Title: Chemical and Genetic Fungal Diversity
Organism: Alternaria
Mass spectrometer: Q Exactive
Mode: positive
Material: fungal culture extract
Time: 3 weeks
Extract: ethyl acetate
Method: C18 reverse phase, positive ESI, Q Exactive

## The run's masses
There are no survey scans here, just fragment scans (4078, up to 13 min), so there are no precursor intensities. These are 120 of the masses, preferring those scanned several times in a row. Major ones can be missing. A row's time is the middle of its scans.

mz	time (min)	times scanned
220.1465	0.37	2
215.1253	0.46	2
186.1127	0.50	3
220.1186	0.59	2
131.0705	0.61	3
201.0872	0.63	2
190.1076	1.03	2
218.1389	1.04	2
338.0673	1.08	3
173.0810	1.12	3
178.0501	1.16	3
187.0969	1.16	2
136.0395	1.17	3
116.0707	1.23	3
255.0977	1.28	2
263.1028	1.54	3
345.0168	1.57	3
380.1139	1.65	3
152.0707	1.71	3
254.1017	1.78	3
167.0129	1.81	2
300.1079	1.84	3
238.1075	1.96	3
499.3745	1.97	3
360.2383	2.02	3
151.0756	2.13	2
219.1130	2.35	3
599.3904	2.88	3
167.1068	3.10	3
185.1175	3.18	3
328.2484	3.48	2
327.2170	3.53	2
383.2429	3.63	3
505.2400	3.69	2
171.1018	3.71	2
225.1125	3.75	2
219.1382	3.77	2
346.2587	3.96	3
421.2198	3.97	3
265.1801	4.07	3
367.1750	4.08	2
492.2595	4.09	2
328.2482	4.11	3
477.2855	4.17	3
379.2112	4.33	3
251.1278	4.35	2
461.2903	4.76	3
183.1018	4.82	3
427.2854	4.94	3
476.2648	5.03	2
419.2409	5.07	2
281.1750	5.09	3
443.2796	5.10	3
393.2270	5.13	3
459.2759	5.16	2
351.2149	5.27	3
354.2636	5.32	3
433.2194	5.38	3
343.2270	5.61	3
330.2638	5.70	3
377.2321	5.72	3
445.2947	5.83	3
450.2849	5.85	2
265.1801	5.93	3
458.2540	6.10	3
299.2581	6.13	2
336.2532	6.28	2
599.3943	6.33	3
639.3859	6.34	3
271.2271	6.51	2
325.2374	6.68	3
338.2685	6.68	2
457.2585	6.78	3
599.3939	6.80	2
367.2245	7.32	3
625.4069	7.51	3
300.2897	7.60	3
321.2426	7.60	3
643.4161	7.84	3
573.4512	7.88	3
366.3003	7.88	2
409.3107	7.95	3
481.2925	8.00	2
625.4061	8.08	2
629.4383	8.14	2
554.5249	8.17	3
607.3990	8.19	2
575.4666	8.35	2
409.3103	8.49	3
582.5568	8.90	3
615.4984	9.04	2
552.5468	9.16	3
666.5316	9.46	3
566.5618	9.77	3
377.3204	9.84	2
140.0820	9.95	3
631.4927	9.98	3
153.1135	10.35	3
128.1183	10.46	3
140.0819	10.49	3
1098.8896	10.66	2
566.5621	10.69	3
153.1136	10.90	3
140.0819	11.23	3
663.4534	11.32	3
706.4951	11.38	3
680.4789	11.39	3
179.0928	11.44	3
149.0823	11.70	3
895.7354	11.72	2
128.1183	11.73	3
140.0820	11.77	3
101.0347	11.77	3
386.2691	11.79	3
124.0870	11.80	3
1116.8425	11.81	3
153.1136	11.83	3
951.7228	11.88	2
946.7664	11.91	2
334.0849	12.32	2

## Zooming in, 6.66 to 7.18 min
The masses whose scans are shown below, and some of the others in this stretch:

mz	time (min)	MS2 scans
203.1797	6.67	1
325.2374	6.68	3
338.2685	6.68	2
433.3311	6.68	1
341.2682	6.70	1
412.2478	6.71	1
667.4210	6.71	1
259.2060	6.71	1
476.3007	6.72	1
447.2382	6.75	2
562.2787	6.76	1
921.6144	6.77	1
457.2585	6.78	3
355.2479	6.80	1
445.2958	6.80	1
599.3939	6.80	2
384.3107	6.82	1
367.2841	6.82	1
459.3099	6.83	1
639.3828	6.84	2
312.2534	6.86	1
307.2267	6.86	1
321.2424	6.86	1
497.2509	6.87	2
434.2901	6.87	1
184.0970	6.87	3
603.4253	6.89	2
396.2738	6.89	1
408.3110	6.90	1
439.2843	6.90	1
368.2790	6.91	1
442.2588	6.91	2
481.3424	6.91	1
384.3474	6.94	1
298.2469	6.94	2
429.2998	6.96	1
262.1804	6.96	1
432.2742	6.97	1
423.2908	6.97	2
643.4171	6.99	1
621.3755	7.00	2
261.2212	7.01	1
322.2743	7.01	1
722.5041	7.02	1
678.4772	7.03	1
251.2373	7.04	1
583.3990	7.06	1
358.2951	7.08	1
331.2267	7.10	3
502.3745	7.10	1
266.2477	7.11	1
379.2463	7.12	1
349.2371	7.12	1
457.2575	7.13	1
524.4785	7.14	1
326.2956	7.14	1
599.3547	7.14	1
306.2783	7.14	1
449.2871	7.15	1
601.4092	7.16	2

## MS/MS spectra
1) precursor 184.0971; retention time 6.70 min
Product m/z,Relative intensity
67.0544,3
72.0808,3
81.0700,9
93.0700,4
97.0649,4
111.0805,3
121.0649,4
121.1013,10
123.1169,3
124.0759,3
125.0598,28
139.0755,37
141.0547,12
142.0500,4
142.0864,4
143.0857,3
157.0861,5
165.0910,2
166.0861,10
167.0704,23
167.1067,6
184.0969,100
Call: Ion formula C9H14NO3+; adduct and structure open. Estimated probability 1.00.
Assigned peaks: 67.0544 C5H7+ loss of C4H7NO3 | 72.0808 C4H10N+ loss of C5H4O3 | 81.0700 C6H9+ loss of C3H5NO3 | 93.0700 C7H9+ loss of C2H5NO3 | 97.0649 C6H9O+ loss of C3H5NO2 | 111.0805 C7H11O+ loss of C2H3NO2 | 121.0649 C8H9O+ loss of CH5NO2 | 124.0759 C7H10NO+ loss of C2H4O2 | 125.0598 C7H9O2+ loss of C2H5NO | 139.0755 C8H11O2+ loss of CH3NO | 141.0547 C7H9O3+ loss of C2H5N | 142.0500 C6H8NO3+ loss of C3H6 | 142.0864 C7H12NO2+ loss of C2H2O | 157.0861 C8H13O3+ loss of HCN | 166.0861 C9H12NO2+ loss of H2O | 167.0704 C9H11O3+ loss of NH3 | 184.0969 C9H14NO3+ precursor

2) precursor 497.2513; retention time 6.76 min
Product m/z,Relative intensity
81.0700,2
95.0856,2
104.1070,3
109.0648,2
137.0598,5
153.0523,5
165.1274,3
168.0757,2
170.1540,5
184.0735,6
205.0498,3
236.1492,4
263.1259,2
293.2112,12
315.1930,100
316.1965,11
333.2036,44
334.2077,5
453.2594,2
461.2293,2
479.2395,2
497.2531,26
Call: C27H38NaO7+; most likely C27H38O7 as [M+Na]+. No structure assigned. Estimated probability 0.77.
Assigned peaks: 137.0598 C8H9O2+ | 153.0523 C6H10NaO3+ | 293.2112 C18H29O3+ | 315.1930 C18H28NaO3+ loss of C9H10O4 | 333.2036 C18H30NaO4+ loss of C9H8O3 | 497.2531 C27H38NaO7+ precursor

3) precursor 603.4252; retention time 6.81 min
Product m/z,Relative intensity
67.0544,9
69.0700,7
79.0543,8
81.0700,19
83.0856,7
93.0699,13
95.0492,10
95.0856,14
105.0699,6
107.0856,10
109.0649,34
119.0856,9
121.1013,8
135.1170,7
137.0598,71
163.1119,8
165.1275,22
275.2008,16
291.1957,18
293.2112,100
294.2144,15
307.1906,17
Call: Ion formula probably C36H59O7+. Estimated probability 0.77.
Assigned peaks: 67.0544 C5H7+ | 69.0700 C5H9+ | 79.0543 C6H7+ | 81.0700 C6H9+ | 83.0856 C6H11+ | 93.0699 C7H9+ | 95.0492 C6H7O+ | 95.0856 C7H11+ | 105.0699 C8H9+ | 107.0856 C8H11+ | 109.0649 C7H9O+ | 119.0856 C9H11+ | 135.1170 C10H15+ | 137.0598 C8H9O2+ | 163.1119 C11H15O+ | 165.1275 C11H17O+ | 275.2008 C18H27O2+ | 291.1957 C18H27O3+ | 293.2112 C18H29O3+ | 307.1906 C18H27O4+

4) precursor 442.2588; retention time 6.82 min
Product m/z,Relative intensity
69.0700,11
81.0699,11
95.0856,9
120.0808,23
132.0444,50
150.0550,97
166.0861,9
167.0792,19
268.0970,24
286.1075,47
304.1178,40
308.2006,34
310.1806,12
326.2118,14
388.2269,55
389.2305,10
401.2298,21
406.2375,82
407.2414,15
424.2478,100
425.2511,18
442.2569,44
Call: Ion formula C26H36NO5+; adduct and structure open. Estimated probability 0.98.
Assigned peaks: 69.0700 C5H9+ | 81.0699 C6H9+ | 95.0856 C7H11+ | 120.0808 C8H10N+ | 132.0444 C8H6NO+ | 150.0550 C8H8NO2+ | 166.0861 C9H12NO2+ | 268.0970 C16H14NO3+ loss of C10H22O2 | 286.1075 C16H16NO4+ loss of C10H20O | 304.1178 C16H18NO5+ loss of C10H18 | 308.2006 C21H26NO+ loss of C5H10O4 | 310.1806 C20H24NO2+ loss of C6H12O3 | 326.2118 C21H28NO2+ loss of C5H8O3 | 388.2269 C26H30NO2+ loss of 3 H2O | 406.2375 C26H32NO3+ loss of 2 H2O | 424.2478 C26H34NO4+ loss of H2O | 442.2569 C26H36NO5+ precursor

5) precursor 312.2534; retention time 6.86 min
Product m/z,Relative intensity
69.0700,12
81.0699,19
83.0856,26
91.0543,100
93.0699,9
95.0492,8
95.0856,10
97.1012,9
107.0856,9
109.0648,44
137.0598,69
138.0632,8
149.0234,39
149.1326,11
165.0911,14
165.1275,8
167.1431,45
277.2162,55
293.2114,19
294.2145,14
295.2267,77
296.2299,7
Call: Ion formula C18H34NO3+; adduct and structure open. Estimated probability 1.00.
Assigned peaks: 69.0700 C5H9+ | 81.0699 C6H9+ | 83.0856 C6H11+ | 91.0543 C7H7+ | 93.0699 C7H9+ | 95.0492 C6H7O+ | 95.0856 C7H11+ | 97.1012 C7H13+ | 107.0856 C8H11+ | 109.0648 C7H9O+ | 137.0598 C8H9O2+ | 149.1326 C11H17+ loss of C7H17NO3 | 165.0911 C10H13O2+ | 165.1275 C11H17O+ loss of C7H17NO2 | 167.1431 C11H19O+ loss of C7H15NO2 | 277.2162 C18H29O2+ loss of H2O + NH3 | 295.2267 C18H31O3+ loss of NH3

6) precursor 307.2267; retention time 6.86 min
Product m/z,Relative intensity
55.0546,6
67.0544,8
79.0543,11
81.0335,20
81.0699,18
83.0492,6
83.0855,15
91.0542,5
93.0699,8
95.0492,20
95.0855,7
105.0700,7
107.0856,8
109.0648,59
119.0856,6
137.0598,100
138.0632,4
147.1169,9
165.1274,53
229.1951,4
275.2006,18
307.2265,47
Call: Ion formula C19H31O3+; adduct and structure open. Estimated probability 1.00.
Assigned peaks: 55.0546 C4H7+ | 67.0544 C5H7+ | 79.0543 C6H7+ | 81.0335 C5H5O+ | 81.0699 C6H9+ | 83.0492 C5H7O+ | 83.0855 C6H11+ | 91.0542 C7H7+ | 93.0699 C7H9+ | 95.0492 C6H7O+ | 95.0855 C7H11+ | 105.0700 C8H9+ | 107.0856 C8H11+ | 109.0648 C7H9O+ loss of C12H22O2 | 119.0856 C9H11+ loss of C10H20O3 | 137.0598 C8H9O2+ loss of C11H22O | 147.1169 C11H15+ loss of C8H16O3 | 165.1274 C11H17O+ loss of C8H14O2 | 275.2006 C18H27O2+ loss of CH4O | 307.2265 C19H31O3+ precursor

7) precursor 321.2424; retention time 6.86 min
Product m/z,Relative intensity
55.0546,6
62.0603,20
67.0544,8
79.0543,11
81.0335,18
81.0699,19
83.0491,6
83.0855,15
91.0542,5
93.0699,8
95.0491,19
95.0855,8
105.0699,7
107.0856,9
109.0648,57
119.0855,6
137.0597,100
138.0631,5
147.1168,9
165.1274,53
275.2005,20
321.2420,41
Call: Ion formula C20H33O3+; adduct and structure open. Estimated probability 1.00.
Assigned peaks: 55.0546 C4H7+ | 67.0544 C5H7+ | 79.0543 C6H7+ | 81.0335 C5H5O+ | 81.0699 C6H9+ | 83.0491 C5H7O+ | 83.0855 C6H11+ | 91.0542 C7H7+ | 93.0699 C7H9+ | 95.0491 C6H7O+ | 95.0855 C7H11+ | 105.0699 C8H9+ | 107.0856 C8H11+ | 109.0648 C7H9O+ | 119.0855 C9H11+ | 137.0597 C8H9O2+ loss of C12H24O | 147.1168 C11H15+ loss of C9H18O3 | 165.1274 C11H17O+ loss of C9H16O2 | 275.2005 C18H27O2+ loss of C2H6O | 321.2420 C20H33O3+ precursor

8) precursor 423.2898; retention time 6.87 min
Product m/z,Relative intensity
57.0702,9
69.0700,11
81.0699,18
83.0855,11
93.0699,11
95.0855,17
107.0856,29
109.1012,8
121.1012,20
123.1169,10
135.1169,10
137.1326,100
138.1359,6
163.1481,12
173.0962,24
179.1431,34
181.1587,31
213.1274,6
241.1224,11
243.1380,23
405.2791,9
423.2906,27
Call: Ion formula probably C28H39O3+. Estimated probability 0.81.
Assigned peaks: 57.0702 C4H9+ | 69.0700 C5H9+ | 81.0699 C6H9+ | 83.0855 C6H11+ | 93.0699 C7H9+ | 95.0855 C7H11+ | 107.0856 C8H11+ | 109.1012 C8H13+ | 123.1169 C9H15+ | 135.1169 C10H15+ | 137.1326 C10H17+ | 163.1481 C12H19+ | 173.0962 C12H13O+ | 179.1431 C12H19O+ | 181.1587 C12H21O+ | 213.1274 C15H17O+ | 241.1224 C16H17O2+ loss of C12H22O | 243.1380 C16H19O2+ loss of C12H20O | 405.2791 C28H37O2+ loss of H2O | 423.2906 C28H39O3+ precursor

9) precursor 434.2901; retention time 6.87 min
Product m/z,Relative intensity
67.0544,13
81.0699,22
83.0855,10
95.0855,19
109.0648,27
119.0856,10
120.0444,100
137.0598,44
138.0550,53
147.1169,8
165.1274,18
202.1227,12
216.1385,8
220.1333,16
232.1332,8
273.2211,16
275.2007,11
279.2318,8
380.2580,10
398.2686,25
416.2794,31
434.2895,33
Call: Ion formula C25H40NO5+; adduct and structure open. Estimated probability 0.99.
Assigned peaks: 67.0544 C5H7+ | 81.0699 C6H9+ | 83.0855 C6H11+ | 95.0855 C7H11+ | 109.0648 C7H9O+ | 119.0856 C9H11+ | 120.0444 C7H6NO+ | 137.0598 C8H9O2+ | 138.0550 C7H8NO2+ | 147.1169 C11H15+ | 165.1274 C11H17O+ | 202.1227 C13H16NO+ | 216.1385 C14H18NO+ | 220.1333 C13H18NO2+ | 232.1332 C14H18NO2+ | 273.2211 C19H29O+ loss of C6H11NO4 | 275.2007 C18H27O2+ loss of C7H13NO3 | 279.2318 C18H31O2+ loss of C7H9NO3 | 380.2580 C25H34NO2+ loss of 3 H2O | 398.2686 C25H36NO3+ loss of 2 H2O | 416.2794 C25H38NO4+ loss of H2O | 434.2895 C25H40NO5+ precursor

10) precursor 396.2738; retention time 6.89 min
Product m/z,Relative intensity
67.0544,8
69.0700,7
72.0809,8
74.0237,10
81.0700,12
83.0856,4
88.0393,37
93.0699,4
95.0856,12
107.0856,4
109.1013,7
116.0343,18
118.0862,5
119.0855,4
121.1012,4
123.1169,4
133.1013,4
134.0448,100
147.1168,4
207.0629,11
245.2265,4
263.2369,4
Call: C22H38NO5+; most likely C22H37NO5 as [M+H]+. No structure assigned. Estimated probability 0.97. Class: Carboxylic acids and derivatives.
Assigned peaks: 67.0544 C5H7+ | 69.0700 C5H9+ | 72.0809 C4H10N+ | 74.0237 C2H4NO2+ | 81.0700 C6H9+ | 88.0393 C3H6NO2+ | 95.0856 C7H11+ | 107.0856 C8H11+ | 109.1013 C8H13+ | 116.0343 C4H6NO3+ | 118.0862 C5H12NO2+ | 119.0855 C9H11+ | 134.0448 C4H8NO4+ | 245.2265 C18H29+ loss of C4H9NO5

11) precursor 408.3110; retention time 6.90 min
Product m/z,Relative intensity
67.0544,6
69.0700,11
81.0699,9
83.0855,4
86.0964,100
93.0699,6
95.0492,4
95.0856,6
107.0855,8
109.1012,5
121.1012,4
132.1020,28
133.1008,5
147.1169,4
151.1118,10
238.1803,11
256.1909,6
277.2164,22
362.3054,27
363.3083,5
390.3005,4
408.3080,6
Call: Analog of FA 16:2 amide of leucine; mass difference +42.0106, +C2H2O. Ion C24H42NO4+, neutral C24H41NO4. Treat the relationship as a lead only.
Assigned peaks: 67.0544 C5H7+ | 69.0700 C5H9+ | 81.0699 C6H9+ | 83.0855 C6H11+ | 86.0964 C5H12N+ | 93.0699 C7H9+ | 95.0856 C7H11+ | 107.0855 C8H11+ | 109.1012 C8H13+ | 132.1020 C6H14NO2+ | 147.1169 C11H15+ | 151.1118 C10H15O+ | 277.2164 C18H29O2+ loss of C6H13NO2 | 362.3054 C23H40NO2+ loss of CH2O2 | 408.3080 C24H42NO4+ precursor

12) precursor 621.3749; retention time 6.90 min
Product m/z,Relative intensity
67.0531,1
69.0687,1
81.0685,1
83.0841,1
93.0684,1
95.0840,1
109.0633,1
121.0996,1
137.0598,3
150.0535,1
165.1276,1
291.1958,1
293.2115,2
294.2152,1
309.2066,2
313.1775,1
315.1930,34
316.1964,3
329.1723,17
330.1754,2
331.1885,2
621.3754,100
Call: Ion formula C36H54NaO7+; adduct and structure open. Another ion of the same compound would help confirm this. Estimated probability 0.93.
Assigned peaks: 137.0598 C8H9O2+ | 293.2115 C18H29O3+ | 309.2066 C18H29O4+ | 313.1775 C18H26NaO3+ | 315.1930 C18H28NaO3+ | 329.1723 C18H26NaO4+ | 331.1885 C18H28NaO4+ | 621.3754 C36H54NaO7+ precursor

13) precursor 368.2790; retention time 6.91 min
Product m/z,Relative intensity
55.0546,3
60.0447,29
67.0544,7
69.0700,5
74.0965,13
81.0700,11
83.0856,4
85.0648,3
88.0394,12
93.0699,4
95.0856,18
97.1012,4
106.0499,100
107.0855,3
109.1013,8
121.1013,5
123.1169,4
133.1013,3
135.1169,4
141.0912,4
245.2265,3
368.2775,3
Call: Ion formula C21H38NO4+; adduct and structure open. Estimated probability 1.00. Class: Carboxylic acids and derivatives.
Assigned peaks: 60.0447 C2H6NO+ | 67.0544 C5H7+ | 69.0700 C5H9+ | 74.0965 C4H12N+ | 81.0700 C6H9+ | 83.0856 C6H11+ | 88.0394 C3H6NO2+ | 95.0856 C7H11+ | 106.0499 C3H8NO3+ | 109.1013 C8H13+ | 135.1169 C10H15+ | 141.0912 C8H13O2+ | 368.2775 C21H38NO4+ precursor

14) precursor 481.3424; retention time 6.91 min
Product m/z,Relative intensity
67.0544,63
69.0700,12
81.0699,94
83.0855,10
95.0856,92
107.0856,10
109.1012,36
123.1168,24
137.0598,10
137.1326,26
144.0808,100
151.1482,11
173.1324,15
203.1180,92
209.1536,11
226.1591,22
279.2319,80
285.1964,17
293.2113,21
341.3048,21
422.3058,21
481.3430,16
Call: Ion formula probably C30H45N2O3+. Another ion of the same compound would help confirm this. Estimated probability 0.74.
Assigned peaks: 67.0544 C5H7+ | 69.0700 C5H9+ | 81.0699 C6H9+ | 83.0855 C6H11+ | 95.0856 C7H11+ | 107.0856 C8H11+ | 109.1012 C8H13+ | 123.1168 C9H15+ | 137.0598 C8H9O2+ | 137.1326 C10H17+ | 144.0808 C10H10N+ | 151.1482 C11H19+ | 173.1324 C13H17+ | 203.1180 C12H15N2O+ | 209.1536 C13H21O2+ | 226.1591 C16H20N+ | 279.2319 C18H31O2+ | 285.1964 C18H25N2O+ loss of C12H20O2 | 293.2113 C18H29O3+ loss of C12H16N2 | 422.3058 C28H40NO2+ loss of C2H5NO | 481.3430 C30H45N2O3+ precursor

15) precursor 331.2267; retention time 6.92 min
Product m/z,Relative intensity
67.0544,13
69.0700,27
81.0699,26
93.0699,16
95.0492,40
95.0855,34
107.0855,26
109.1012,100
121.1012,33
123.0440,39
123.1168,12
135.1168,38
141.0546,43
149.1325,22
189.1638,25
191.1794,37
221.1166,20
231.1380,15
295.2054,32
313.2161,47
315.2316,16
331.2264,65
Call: C21H31O3+; most likely C21H30O3 as [M+H]+. No structure assigned. Estimated probability 0.89. Class: Prenol lipids.
Assigned peaks: 67.0544 C5H7+ | 69.0700 C5H9+ | 81.0699 C6H9+ | 93.0699 C7H9+ | 95.0492 C6H7O+ | 95.0855 C7H11+ | 107.0855 C8H11+ | 109.1012 C8H13+ | 123.0440 C7H7O2+ | 123.1168 C9H15+ | 135.1168 C10H15+ loss of C11H16O3 | 141.0546 C7H9O3+ loss of C14H22 | 149.1325 C11H17+ loss of C10H14O3 | 189.1638 C14H21+ loss of C7H10O3 | 191.1794 C14H23+ loss of C7H8O3 | 221.1166 C13H17O3+ loss of C8H14 | 231.1380 C15H19O2+ loss of C6H12O | 295.2054 C21H27O+ loss of 2 H2O | 313.2161 C21H29O2+ loss of H2O | 331.2264 C21H31O3+ precursor

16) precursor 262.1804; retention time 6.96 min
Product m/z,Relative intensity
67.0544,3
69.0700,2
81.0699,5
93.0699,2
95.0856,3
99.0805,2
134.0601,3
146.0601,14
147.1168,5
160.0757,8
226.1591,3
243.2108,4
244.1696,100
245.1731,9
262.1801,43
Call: Ion formula C16H24NO2+; adduct and structure open. Estimated probability 1.00.
Assigned peaks: 81.0699 C6H9+ loss of C10H15NO2 | 146.0601 C9H8NO+ loss of C7H16O | 147.1168 C11H15+ loss of C5H9NO2 | 160.0757 C10H10NO+ loss of C6H14O | 244.1696 C16H22NO+ loss of H2O | 262.1801 C16H24NO2+ precursor

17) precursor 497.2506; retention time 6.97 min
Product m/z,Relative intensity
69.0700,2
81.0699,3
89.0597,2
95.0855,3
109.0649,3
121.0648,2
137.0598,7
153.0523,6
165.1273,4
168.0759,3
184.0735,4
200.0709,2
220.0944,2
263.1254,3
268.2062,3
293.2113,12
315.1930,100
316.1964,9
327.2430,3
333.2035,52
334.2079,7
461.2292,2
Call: C27H38NaO7+; most likely C27H38O7 as [M+Na]+. No structure assigned. Estimated probability 0.77.
Assigned peaks: 137.0598 C8H9O2+ | 153.0523 C6H10NaO3+ | 293.2113 C18H29O3+ | 315.1930 C18H28NaO3+ loss of C9H10O4 | 333.2035 C18H30NaO4+ loss of C9H8O3

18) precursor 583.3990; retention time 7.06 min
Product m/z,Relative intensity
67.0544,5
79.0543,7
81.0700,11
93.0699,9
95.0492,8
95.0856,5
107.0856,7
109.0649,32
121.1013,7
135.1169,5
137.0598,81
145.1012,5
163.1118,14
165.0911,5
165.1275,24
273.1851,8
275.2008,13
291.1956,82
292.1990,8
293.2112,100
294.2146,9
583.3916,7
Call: Ion formula C36H55O6+; adduct and structure open. Estimated probability 0.93.
Assigned peaks: 67.0544 C5H7+ | 79.0543 C6H7+ | 81.0700 C6H9+ | 93.0699 C7H9+ | 95.0492 C6H7O+ | 95.0856 C7H11+ | 107.0856 C8H11+ | 109.0649 C7H9O+ | 135.1169 C10H15+ | 137.0598 C8H9O2+ | 145.1012 C11H13+ | 163.1118 C11H15O+ | 165.0911 C10H13O2+ | 165.1275 C11H17O+ | 273.1851 C18H25O2+ | 275.2008 C18H27O2+ | 291.1956 C18H27O3+ | 293.2112 C18H29O3+

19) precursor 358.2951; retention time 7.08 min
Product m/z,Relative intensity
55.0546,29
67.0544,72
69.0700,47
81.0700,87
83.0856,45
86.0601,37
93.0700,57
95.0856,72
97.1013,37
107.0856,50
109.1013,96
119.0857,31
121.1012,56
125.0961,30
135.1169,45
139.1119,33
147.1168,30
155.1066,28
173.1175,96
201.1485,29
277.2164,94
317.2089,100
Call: Ion formula probably C20H40NO4+. Estimated probability 0.72.
Assigned peaks: 55.0546 C4H7+ | 67.0544 C5H7+ | 69.0700 C5H9+ | 81.0700 C6H9+ | 83.0856 C6H11+ | 93.0700 C7H9+ | 95.0856 C7H11+ | 97.1013 C7H13+ | 107.0856 C8H11+ | 109.1013 C8H13+ | 119.0857 C9H11+ | 125.0961 C8H13O+ | 135.1169 C10H15+ | 139.1119 C9H15O+ | 147.1168 C11H15+ | 155.1066 C9H15O2+ | 173.1175 C9H17O3+ loss of C11H23NO | 201.1485 C11H21O3+ loss of C9H19NO | 277.2164 C18H29O2+

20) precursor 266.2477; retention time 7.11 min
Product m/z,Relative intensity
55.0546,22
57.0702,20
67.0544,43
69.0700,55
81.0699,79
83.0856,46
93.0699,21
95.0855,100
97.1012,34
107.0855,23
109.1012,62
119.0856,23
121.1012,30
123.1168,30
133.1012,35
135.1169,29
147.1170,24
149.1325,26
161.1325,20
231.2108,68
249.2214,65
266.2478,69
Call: Ion formula C17H32NO+; adduct and structure open. Estimated probability 0.99.
Assigned peaks: 55.0546 C4H7+ | 57.0702 C4H9+ | 67.0544 C5H7+ loss of C12H25NO | 69.0700 C5H9+ loss of C12H23NO | 81.0699 C6H9+ loss of C11H23NO | 83.0856 C6H11+ loss of C11H21NO | 93.0699 C7H9+ loss of C10H23NO | 95.0855 C7H11+ loss of C10H21NO | 97.1012 C7H13+ loss of C10H19NO | 107.0855 C8H11+ loss of C9H21NO | 109.1012 C8H13+ loss of C9H19NO | 119.0856 C9H11+ | 123.1168 C9H15+ loss of C8H17NO | 135.1169 C10H15+ loss of C7H17NO | 149.1325 C11H17+ loss of C6H15NO | 231.2108 C17H27+ loss of H2O + NH3 | 249.2214 C17H29O+ loss of NH3 | 266.2478 C17H32NO+ precursor

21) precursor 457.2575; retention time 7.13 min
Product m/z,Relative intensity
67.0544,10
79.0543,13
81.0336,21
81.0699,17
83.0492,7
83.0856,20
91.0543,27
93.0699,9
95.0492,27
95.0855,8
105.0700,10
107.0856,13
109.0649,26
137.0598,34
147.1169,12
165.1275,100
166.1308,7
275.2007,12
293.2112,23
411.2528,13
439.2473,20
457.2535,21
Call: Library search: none. Candidate ion formulas, none certain: C27H37O6+ 0.67; C20H42O9P+ 0.20. Assuming C27H37O6+: fragment formulas: 439.2473 C27H35O5+, 411.2528 C26H35O4+, 293.2112 C18H29O3+, 275.2007 C18H27O2+, 165.1275 C11H17O+, 147.1169 C11H15+, 137.0598 C8H9O2+, 109.0649 C7H9O+, 107.0856 C8H11+, 105.0700 C8H9+, 95.0855 C7H11+, 95.0492 C6H7O+, 93.0699 C7H9+, 91.0543 C7H7+, 83.0856 C6H11+, 83.0492 C5H7O+, 81.0699 C6H9+, 81.0336 C5H5O+, 79.0543 C6H7+, 67.0544 C5H7+. Losses from the precursor: H2O to 439.2473, CH2O2 to 411.2528.

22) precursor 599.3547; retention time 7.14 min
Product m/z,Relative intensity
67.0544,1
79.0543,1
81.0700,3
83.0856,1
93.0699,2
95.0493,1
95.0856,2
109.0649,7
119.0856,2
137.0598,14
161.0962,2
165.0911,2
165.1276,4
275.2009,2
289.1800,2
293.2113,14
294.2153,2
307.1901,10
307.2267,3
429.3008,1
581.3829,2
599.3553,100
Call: C33H52NaO8+; most likely C33H52O8 as [M+Na]+. No structure assigned. Estimated probability 0.92. Class: Benzene and substituted derivatives. Another ion of the same compound would help confirm this.
Assigned peaks: 67.0544 C5H7+ | 79.0543 C6H7+ | 81.0700 C6H9+ | 83.0856 C6H11+ | 93.0699 C7H9+ | 95.0493 C6H7O+ | 95.0856 C7H11+ | 109.0649 C7H9O+ | 119.0856 C9H11+ | 137.0598 C8H9O2+ | 161.0962 C11H13O+ | 165.0911 C10H13O2+ | 165.1276 C11H17O+ | 275.2009 C18H27O2+ | 289.1800 C18H25O3+ | 293.2113 C18H29O3+ | 307.1901 C18H27O4+ | 307.2267 C19H31O3+ | 429.3008 C27H41O4+ loss of C6H11NaO4 | 599.3553 C33H52NaO8+ precursor

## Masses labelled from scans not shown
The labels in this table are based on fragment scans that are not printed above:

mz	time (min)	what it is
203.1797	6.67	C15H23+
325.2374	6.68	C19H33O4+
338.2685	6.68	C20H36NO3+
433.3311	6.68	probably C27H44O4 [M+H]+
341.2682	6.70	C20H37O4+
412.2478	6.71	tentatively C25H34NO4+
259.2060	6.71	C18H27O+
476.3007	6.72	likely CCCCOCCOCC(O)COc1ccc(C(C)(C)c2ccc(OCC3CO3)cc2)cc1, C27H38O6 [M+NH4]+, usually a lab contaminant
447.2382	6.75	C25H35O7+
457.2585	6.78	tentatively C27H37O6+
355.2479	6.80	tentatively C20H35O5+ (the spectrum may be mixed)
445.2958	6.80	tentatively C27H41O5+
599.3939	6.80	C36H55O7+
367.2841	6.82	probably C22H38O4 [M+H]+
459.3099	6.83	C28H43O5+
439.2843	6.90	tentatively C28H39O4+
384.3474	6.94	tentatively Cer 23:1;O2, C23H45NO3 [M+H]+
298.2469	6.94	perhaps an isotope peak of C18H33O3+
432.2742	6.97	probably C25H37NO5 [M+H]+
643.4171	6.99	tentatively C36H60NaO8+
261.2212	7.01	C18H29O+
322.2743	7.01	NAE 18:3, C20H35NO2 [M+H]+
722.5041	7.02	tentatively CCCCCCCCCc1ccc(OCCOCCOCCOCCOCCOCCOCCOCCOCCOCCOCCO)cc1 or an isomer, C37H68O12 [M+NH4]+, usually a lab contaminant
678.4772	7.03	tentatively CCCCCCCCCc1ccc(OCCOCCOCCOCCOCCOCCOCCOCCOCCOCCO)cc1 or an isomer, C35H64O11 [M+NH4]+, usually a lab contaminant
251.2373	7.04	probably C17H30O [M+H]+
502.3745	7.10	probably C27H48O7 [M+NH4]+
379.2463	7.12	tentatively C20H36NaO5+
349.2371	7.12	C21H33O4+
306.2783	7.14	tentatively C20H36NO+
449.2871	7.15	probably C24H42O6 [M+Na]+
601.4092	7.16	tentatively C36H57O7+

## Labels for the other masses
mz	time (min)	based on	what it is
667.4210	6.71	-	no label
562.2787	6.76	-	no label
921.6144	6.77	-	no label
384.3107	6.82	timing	probably [M+NH4]+ of the molecule that gives 367.2841 (C22H38O4)
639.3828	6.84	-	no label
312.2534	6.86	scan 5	C18H34NO3+
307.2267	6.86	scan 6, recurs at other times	C19H31O3+ (perhaps background, or a peak's tail)
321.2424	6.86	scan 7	C20H33O3+
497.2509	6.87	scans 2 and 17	probably C27H38O7 [M+Na]+
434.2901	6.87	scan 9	C25H40NO5+
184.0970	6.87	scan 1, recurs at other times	C9H14NO3+ (perhaps background, or a peak's tail)
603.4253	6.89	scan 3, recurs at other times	tentatively C36H59O7+ (perhaps background, or a peak's tail)
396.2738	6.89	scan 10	probably C22H37NO5 [M+H]+
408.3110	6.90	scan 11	C24H42NO4+
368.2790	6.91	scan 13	C21H38NO4+
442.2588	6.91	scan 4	C26H36NO5+
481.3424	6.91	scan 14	tentatively C30H45N2O3+
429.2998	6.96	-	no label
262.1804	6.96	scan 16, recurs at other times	C16H24NO2+ (perhaps background, or a peak's tail)
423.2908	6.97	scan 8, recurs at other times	tentatively C28H39O3+ (perhaps background, or a peak's tail)
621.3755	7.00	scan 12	probably C36H54NaO7+
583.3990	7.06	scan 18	C36H55O6+
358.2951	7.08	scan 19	tentatively C20H40NO4+
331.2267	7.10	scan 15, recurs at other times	probably C21H30O3 [M+H]+ (perhaps background, or a peak's tail)
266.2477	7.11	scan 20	C17H32NO+
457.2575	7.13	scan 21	no label
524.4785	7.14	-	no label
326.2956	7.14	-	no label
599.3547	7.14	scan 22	probably C33H52O8 [M+Na]+

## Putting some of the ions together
- At 6.82 min, 2 masses probably come from one molecule, C22H38O4: 367.2841 [M+H]+ and 384.3107 [M+NH4]+.